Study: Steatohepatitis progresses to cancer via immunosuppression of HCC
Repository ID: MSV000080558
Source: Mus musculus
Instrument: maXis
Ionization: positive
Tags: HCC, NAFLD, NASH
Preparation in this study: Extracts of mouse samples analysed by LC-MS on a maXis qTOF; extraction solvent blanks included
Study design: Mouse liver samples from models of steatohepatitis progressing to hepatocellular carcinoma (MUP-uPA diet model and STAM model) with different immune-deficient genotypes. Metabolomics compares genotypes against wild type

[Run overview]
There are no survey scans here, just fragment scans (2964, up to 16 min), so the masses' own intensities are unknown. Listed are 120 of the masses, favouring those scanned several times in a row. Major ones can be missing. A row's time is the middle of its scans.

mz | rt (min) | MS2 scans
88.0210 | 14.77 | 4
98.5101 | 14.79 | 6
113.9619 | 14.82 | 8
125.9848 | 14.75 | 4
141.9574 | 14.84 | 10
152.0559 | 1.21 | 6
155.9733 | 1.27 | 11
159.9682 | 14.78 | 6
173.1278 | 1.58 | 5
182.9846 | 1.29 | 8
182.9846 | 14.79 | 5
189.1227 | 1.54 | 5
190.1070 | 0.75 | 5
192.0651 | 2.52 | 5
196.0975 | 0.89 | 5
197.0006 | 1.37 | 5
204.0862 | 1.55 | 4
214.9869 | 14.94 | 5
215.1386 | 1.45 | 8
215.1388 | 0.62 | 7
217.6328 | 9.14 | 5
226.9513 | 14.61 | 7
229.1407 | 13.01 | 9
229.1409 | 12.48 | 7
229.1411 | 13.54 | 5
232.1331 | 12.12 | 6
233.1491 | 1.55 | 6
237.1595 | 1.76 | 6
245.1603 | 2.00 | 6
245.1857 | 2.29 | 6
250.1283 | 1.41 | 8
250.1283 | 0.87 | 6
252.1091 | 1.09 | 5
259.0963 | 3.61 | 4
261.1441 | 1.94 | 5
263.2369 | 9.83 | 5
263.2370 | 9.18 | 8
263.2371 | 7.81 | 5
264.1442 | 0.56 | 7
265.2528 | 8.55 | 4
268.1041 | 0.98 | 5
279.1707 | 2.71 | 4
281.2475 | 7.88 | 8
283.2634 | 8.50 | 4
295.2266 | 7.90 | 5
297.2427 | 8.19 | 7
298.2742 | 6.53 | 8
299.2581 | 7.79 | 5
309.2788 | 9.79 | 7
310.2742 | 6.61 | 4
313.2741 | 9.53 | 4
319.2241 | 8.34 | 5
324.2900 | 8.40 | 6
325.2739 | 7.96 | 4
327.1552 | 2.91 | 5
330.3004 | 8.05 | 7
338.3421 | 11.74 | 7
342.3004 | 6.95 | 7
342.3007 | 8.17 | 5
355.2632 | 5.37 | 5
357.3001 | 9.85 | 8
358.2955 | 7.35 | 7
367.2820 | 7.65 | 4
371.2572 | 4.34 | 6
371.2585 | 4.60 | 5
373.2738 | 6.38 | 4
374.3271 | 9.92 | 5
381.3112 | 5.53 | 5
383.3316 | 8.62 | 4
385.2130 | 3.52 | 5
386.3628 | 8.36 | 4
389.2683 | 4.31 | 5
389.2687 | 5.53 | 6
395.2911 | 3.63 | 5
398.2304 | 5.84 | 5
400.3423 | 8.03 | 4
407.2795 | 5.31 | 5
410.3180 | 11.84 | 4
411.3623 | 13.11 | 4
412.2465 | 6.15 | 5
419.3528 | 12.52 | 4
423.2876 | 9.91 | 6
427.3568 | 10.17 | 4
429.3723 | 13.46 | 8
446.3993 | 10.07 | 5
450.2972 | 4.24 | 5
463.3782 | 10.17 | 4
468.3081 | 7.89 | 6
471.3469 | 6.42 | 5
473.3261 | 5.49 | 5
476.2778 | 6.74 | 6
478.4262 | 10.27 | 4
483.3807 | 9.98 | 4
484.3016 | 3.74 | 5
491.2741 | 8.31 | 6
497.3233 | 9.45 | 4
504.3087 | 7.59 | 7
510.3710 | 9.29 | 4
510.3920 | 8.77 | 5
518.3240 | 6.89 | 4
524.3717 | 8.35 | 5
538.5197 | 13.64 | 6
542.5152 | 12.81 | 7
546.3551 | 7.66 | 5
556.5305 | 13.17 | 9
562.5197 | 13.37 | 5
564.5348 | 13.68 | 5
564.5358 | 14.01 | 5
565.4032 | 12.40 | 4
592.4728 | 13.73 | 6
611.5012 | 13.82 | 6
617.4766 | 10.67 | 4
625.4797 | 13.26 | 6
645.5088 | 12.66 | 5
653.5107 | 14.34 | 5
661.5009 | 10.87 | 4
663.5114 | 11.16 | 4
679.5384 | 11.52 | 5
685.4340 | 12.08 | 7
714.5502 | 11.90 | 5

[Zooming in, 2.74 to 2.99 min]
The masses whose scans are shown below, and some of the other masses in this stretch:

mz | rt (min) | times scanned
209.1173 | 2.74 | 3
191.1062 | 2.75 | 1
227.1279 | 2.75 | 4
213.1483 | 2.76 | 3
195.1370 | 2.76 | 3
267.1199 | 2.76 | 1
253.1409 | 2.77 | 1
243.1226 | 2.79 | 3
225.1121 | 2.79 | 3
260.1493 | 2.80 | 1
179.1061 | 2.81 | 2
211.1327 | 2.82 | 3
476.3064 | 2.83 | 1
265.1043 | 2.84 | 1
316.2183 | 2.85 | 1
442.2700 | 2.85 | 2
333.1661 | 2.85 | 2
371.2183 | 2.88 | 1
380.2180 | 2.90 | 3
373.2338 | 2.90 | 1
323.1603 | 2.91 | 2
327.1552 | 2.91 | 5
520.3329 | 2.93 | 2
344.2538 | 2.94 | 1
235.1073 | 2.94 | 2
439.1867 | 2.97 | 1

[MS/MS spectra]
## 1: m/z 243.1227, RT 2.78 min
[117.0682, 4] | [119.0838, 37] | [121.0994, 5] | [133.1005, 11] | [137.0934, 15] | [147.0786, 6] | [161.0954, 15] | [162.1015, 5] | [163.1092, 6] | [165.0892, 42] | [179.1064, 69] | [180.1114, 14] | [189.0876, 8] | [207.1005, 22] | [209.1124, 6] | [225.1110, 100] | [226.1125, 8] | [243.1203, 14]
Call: C12H19O5+; most likely C12H18O5 as [M+H]+. No structure assigned. This scan alone may not settle the call. (p = 0.76).
Possible structures for C12H18O5 [M+H]+ (probability):
- O=C(O)CCC12CCCCC1(O)OC(=O)CC2 (12%)
- O=C(O)CCC1(CCC(=O)O)CCCCC1=O (6%)
- 3-[3-(2-carboxyethyl)-2-oxocyclohexyl]propanoic acid, O=C(O)CCC1CCCC(CCC(=O)O)C1=O (3%)
- not listed (79%)
Annotated peaks:
- 133.1005 = C10H13+ loss of C2H6O5
- 161.0954 = C11H13O+
- 179.1064 = C11H15O2+ loss of CH2O2 + H2O
- 207.1005 = C12H15O3+ loss of 2 H2O
- 225.1110 = C12H17O4+ loss of H2O
- 243.1203 = C12H19O5+ (precursor)

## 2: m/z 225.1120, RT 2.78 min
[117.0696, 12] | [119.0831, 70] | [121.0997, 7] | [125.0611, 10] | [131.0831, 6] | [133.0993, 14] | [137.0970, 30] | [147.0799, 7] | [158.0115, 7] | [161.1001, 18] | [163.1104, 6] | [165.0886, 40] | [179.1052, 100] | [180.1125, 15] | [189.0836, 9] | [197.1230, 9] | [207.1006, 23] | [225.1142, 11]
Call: Comes out with scan 1, and together they fit one molecule, C12H18O5, as [M+H]+ there and [M+H-H2O]+ here. So this ion is probably C12H17O4+.

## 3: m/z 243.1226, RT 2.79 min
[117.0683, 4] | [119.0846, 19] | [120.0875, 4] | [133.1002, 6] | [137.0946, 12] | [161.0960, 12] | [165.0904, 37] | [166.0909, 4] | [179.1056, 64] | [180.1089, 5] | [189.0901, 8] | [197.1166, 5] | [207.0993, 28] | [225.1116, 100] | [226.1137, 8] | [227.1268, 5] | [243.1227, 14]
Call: Composition C12H19O5+; not identified further. (p = 1.00).
Annotated peaks:
- 119.0846 = C9H11+ loss of C3H8O5
- 133.1002 = C10H13+ loss of C2H6O5
- 161.0960 = C11H13O+
- 165.0904 = C10H13O2+ loss of C2H6O3
- 179.1056 = C11H15O2+ loss of CH2O2 + H2O
- 189.0901 = C12H13O2+ loss of 3 H2O
- 197.1166 = C11H17O3+ loss of CH2O2
- 225.1116 = C12H17O4+ loss of H2O
- 243.1227 = C12H19O5+ (precursor)

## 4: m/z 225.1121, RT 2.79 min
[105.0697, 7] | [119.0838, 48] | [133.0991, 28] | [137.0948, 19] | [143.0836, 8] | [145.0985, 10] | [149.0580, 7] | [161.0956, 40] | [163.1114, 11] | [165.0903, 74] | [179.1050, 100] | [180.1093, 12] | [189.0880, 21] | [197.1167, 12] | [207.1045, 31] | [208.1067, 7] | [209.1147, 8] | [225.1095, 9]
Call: Comes out with scan 1, and together they fit one molecule, C12H18O5, as [M+H]+ there and [M+H-H2O]+ here. So this ion is probably C12H17O4+.

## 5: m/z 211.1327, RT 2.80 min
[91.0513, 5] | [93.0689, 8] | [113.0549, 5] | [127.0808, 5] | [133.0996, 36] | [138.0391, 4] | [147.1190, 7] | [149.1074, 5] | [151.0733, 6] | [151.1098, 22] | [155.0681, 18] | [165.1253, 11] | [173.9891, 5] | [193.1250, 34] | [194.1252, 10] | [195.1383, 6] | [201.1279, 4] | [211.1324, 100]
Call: Composition C12H19O3+; not identified further. This scan alone may not settle the call.

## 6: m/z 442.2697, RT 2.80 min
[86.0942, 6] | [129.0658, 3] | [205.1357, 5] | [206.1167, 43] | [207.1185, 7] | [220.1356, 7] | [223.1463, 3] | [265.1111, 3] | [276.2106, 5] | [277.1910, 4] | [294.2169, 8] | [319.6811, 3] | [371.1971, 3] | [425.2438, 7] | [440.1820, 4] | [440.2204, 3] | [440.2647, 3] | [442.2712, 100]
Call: Best ion formula, uncertain: C25H36N3O4+. This scan alone may not settle the call. (p = 0.84).
Annotated peaks:
- 129.0658 = C5H9N2O2+
- 206.1167 = C12H16NO2+
- 277.1910 = C16H25N2O2+ loss of C9H11NO2
- 294.2169 = C16H28N3O2+ loss of C9H8O2
- 371.1971 = C21H27N2O4+ loss of C4H9N
- 425.2438 = C25H33N2O4+ loss of NH3
- 442.2712 = C25H36N3O4+ (precursor)

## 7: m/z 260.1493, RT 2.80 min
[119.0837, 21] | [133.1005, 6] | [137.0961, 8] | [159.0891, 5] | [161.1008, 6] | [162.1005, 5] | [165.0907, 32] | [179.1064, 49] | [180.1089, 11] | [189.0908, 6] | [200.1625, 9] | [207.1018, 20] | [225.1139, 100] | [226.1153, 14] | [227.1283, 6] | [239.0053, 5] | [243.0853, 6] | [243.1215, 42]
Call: Appears at about the same time as scan 1, and the two masses fit one molecule, C12H18O5, as [M+H]+ there and [M+NH4]+ here. That would make the ion C12H22NO5+.

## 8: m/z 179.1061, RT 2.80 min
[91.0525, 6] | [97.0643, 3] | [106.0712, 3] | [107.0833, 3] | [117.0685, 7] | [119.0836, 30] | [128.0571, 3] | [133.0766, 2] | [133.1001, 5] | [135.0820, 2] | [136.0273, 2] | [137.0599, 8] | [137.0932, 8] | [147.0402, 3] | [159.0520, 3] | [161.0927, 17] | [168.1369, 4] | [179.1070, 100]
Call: Composition C11H15O2+; not identified further. This scan alone may not settle the call.

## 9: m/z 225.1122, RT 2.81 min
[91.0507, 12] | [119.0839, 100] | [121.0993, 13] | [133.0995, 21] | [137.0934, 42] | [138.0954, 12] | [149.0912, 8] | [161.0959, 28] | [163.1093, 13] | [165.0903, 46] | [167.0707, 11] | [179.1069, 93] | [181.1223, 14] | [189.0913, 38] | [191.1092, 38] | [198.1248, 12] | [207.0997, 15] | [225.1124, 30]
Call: Comes out with scan 1, and the two masses fit one molecule, C12H18O5, as [M+H]+ there and [M+H-H2O]+ here. So this ion is probably C12H17O4+.

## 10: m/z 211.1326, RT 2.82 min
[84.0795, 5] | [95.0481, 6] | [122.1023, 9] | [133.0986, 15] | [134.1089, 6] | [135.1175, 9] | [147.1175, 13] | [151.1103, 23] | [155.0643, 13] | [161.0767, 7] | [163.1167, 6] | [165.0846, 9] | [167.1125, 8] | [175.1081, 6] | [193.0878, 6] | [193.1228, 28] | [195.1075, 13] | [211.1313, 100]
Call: Losses from the precursor: C2H4O2 to 151.1103.

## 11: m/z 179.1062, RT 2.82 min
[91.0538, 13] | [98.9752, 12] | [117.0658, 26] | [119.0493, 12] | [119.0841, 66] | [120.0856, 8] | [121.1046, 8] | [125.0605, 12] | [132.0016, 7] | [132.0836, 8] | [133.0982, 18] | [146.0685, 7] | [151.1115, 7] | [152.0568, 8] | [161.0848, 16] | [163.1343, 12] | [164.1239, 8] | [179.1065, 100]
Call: C11H15O2+; most likely C11H14O2 as [M+H]+. No structure assigned.

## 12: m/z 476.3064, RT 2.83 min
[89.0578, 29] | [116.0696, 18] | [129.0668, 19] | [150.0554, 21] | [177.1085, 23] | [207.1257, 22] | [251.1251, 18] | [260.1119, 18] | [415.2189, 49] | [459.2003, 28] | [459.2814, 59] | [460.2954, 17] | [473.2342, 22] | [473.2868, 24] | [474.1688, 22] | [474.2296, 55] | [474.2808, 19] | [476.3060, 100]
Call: Best ion formula, uncertain: C20H46NO11+.

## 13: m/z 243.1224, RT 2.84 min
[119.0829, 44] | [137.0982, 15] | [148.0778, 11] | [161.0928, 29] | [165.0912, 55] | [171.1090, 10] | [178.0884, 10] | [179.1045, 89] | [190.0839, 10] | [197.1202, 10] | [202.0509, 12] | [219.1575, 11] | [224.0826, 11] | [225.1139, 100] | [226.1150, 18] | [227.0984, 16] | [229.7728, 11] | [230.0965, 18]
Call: Composition C12H19O5+; not identified further. Much of the strong signal is not assigned to this ion.

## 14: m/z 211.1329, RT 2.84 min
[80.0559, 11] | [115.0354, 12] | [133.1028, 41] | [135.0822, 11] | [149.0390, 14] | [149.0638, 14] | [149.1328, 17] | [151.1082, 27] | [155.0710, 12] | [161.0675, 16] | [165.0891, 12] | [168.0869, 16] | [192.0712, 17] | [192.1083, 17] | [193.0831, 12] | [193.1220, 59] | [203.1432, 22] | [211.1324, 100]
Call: Composition C12H19O3+; not identified further. Much of the strong signal is not assigned to this ion.

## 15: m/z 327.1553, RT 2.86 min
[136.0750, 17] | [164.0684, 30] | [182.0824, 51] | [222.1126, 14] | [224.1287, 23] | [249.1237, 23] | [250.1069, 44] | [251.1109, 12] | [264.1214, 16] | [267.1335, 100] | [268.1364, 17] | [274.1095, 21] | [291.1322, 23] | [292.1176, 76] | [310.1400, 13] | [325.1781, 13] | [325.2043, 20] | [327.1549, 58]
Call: Composition C15H23N2O6+; not identified further. (p = 0.99).
Annotated peaks:
- 136.0750 = C8H10NO+ loss of C7H13NO5
- 182.0824 = C12H10N2+•
- 222.1126 = C12H16NO3+ loss of C3H7NO3
- 249.1237 = C13H17N2O3+ loss of C2H6O3
- 250.1069 = C13H16NO4+ loss of C2H7NO2
- 264.1214 = C14H18NO4+ loss of CH5NO2
- 267.1335 = C13H19N2O4+ loss of C2H4O2
- 291.1322 = C15H19N2O4+ loss of 2 H2O
- 292.1176 = C15H18NO5+ loss of H2O + NH3
- 327.1549 = C15H23N2O6+ (precursor)

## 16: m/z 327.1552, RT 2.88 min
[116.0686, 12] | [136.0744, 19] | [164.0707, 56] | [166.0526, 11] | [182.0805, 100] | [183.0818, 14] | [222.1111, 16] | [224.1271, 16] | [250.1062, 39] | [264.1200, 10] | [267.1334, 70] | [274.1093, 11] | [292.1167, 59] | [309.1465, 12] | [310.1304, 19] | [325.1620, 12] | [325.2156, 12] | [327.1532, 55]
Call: Composition C15H23N2O6+; not identified further. (p = 0.99).
Annotated peaks:
- 136.0744 = C8H10NO+ loss of C7H13NO5
- 164.0707 = C9H10NO2+ loss of C6H13NO4
- 166.0526 = C11H6N2+•
- 182.0805 = C9H12NO3+ loss of C6H11NO3
- 222.1111 = C12H16NO3+ loss of C3H7NO3
- 224.1271 = C12H18NO3+ loss of C3H5NO3
- 250.1062 = C13H16NO4+ loss of C2H7NO2
- 267.1334 = C13H19N2O4+ loss of C2H4O2
- 292.1167 = C15H18NO5+ loss of H2O + NH3
- 327.1532 = C15H23N2O6+ (precursor)

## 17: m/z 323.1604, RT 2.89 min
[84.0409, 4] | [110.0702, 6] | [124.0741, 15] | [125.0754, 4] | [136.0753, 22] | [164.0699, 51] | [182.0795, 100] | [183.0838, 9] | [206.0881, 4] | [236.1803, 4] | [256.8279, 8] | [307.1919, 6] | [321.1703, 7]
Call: Best ion formula, uncertain: C16H23N2O5+. This scan alone may not settle the call.

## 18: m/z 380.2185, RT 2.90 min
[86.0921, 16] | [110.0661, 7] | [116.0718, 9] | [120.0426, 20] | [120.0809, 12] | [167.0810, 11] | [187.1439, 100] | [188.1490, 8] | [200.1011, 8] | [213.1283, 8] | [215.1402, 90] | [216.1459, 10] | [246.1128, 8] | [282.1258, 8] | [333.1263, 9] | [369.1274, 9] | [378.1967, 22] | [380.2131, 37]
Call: Best ion formula, uncertain: C19H30N3O5+. (p = 0.60).
Possible structures for C19H29N3O5 [M+H]+ (probability):
- Thr-Ile-Phe, CCC(C)C(NC(=O)C(N)C(C)O)C(=O)NC(Cc1ccccc1)C(=O)O (18%)
- Thr-Leu-Phe, CC(C)CC(NC(=O)C(N)C(C)O)C(=O)NC(Cc1ccccc1)C(=O)O (7%)
- not listed (75%)
Annotated peaks:
- 120.0809 = C8H10N+
- 167.0810 = C8H11N2O2+
- 187.1439 = C9H19N2O2+ loss of C10H11NO3
- 215.1402 = C13H17N3+•
- 246.1128 = C14H16NO3+ loss of C5H14N2O2
- 380.2131 = C19H30N3O5+ (precursor)

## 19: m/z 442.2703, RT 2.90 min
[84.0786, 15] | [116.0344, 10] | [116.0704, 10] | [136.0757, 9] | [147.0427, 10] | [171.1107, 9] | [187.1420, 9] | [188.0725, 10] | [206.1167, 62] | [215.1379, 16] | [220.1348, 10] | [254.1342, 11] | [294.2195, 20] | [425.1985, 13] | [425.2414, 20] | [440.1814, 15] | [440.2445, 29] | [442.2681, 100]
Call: Best ion formula, uncertain: C25H36N3O4+.

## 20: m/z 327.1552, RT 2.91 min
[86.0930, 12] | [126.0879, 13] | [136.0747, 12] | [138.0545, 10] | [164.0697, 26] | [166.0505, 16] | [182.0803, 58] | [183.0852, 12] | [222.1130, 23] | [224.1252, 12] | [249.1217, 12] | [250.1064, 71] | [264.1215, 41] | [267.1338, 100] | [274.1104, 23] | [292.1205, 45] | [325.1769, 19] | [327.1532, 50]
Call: Composition C15H23N2O6+; not identified further. (p = 0.99).
Annotated peaks:
- 136.0747 = C8H10NO+ loss of C7H13NO5
- 138.0545 = C7H8NO2+ loss of C8H15NO4
- 164.0697 = C9H10NO2+ loss of C6H13NO4
- 182.0803 = C9H12NO3+ loss of C6H11NO3
- 249.1217 = C13H17N2O3+ loss of C2H6O3
- 250.1064 = C13H16NO4+ loss of C2H7NO2
- 264.1215 = C14H18NO4+ loss of CH5NO2
- 267.1338 = C13H19N2O4+ loss of C2H4O2
- 327.1532 = C15H23N2O6+ (precursor)

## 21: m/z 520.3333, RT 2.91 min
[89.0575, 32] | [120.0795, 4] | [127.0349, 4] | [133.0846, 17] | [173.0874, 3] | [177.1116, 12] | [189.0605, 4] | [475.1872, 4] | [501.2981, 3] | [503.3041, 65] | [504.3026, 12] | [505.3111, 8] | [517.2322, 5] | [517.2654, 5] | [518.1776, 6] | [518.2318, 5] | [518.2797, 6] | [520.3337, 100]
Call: [M+NH4]+ of C22H46O12, probably undecaethylene glycol, OCCOCCOCCOCCOCCOCCOCCOCCOCCOCCOCCO. (p = 0.81).
Possible structures for C22H46O12 [M+NH4]+ (probability):
- undecaethylene glycol, OCCOCCOCCOCCOCCOCCOCCOCCOCCOCCOCCO (81%)
- not listed (19%)
Annotated peaks:
- 133.0846 = C6H13O3+ (piece *CCOCCOCCO)
- 177.1116 = C8H17O4+ (piece *CCOCCOCCOCCO)
- 503.3041 = C22H47O12+ loss of NH3
- 504.3026 = C21H46NO12+ loss of CH4
- 520.3337 = C22H50NO12+ (precursor)

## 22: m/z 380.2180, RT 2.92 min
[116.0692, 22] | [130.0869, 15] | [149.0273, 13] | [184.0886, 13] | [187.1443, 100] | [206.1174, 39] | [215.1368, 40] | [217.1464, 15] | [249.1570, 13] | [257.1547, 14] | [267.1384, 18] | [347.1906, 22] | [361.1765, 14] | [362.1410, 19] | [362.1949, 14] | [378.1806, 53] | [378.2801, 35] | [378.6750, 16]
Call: Best ion formula, uncertain: C19H30N3O5+.

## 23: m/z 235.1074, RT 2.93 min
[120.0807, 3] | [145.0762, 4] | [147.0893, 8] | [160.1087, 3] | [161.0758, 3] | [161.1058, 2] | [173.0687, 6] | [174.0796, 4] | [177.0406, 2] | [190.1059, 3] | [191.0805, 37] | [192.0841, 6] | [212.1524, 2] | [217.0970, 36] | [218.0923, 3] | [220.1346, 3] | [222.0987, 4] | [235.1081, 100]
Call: Tentatively 4-(2-hydroxyethyl)-6,7-dimethyl-1H-quinoxaline-2,3-dione, Cc1cc2[nH]c(=O)c(=O)n(CCO)c2cc1C (C12H14N2O3, [M+H]+). This scan alone may not settle the call. (p = 0.51).
Possible structures for C12H14N2O3 [M+H]+ (probability):
- 4-(2-hydroxyethyl)-6,7-dimethyl-1H-quinoxaline-2,3-dione, Cc1cc2[nH]c(=O)c(=O)n(CCO)c2cc1C (51%)
- not listed (49%)
Annotated peaks:
- 120.0807 = C8H10N+ loss of C4H5NO3
- 145.0762 = C9H9N2+ loss of C3H6O3
- 191.0805 = C10H11N2O2+ loss of C2H4O
- 217.0970 = C12H13N2O2+ loss of H2O
- 235.1081 = C12H15N2O3+ (precursor)

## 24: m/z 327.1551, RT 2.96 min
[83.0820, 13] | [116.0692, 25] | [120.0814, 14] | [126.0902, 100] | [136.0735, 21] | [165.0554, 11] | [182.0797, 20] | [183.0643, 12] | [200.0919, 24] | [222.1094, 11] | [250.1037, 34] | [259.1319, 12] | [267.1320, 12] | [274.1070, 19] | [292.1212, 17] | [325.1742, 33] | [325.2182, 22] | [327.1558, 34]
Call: Composition C15H23N2O6+; not identified further. This scan alone may not settle the call. (p = 0.97).
Annotated peaks:
- 120.0814 = C8H10N+
- 126.0902 = C7H12NO+
- 182.0797 = C9H12NO3+ loss of C6H11NO3
- 183.0643 = C9H11O4+ loss of C6H12N2O2
- 200.0919 = C9H14NO4+ loss of C6H9NO2
- 267.1320 = C13H19N2O4+ loss of C2H4O2
- 274.1070 = C15H16NO4+ loss of 2 H2O + NH3
- 327.1558 = C15H23N2O6+ (precursor)

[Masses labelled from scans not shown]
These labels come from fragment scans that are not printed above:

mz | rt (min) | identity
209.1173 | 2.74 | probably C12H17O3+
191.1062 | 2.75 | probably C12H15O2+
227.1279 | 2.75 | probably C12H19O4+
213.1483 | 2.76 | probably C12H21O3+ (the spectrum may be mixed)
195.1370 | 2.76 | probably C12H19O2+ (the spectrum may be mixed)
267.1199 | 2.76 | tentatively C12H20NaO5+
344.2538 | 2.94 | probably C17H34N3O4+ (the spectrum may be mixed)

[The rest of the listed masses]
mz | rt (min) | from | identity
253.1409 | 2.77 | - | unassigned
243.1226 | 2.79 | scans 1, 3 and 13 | probably C12H18O5 [M+H]+
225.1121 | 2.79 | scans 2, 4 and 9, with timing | probably [M+H-H2O]+ of the molecule that gives 243.1226 (C12H18O5)
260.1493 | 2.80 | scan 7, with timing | probably [M+NH4]+ of the molecule that gives 243.1226 (C12H18O5)
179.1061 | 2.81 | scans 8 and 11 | probably C11H14O2 [M+H]+
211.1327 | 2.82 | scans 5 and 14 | probably C12H19O3+
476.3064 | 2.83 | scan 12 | tentatively C20H46NO11+
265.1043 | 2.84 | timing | probably [M+Na]+ of the molecule that gives 243.1226 (C12H18O5)
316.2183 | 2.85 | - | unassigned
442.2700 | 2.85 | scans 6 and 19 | tentatively C25H36N3O4+
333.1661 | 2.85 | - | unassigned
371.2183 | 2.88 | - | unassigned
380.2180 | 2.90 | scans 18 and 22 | tentatively C19H30N3O5+
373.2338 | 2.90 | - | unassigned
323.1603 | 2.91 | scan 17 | tentatively C16H23N2O5+
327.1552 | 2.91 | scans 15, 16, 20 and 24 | C15H23N2O6+
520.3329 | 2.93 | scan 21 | likely undecaethylene glycol, C22H46O12 [M+NH4]+, usually a lab contaminant
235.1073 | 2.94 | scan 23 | tentatively 4-(2-hydroxyethyl)-6,7-dimethyl-1H-quinoxaline-2,3-dione, C12H14N2O3 [M+H]+
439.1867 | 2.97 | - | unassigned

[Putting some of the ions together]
- At 2.79 min, 4 masses probably come from one molecule, C12H18O5: 243.1226 [M+H]+, 265.1043 [M+Na]+, 260.1493 [M+NH4]+ and 225.1121 [M+H-H2O]+.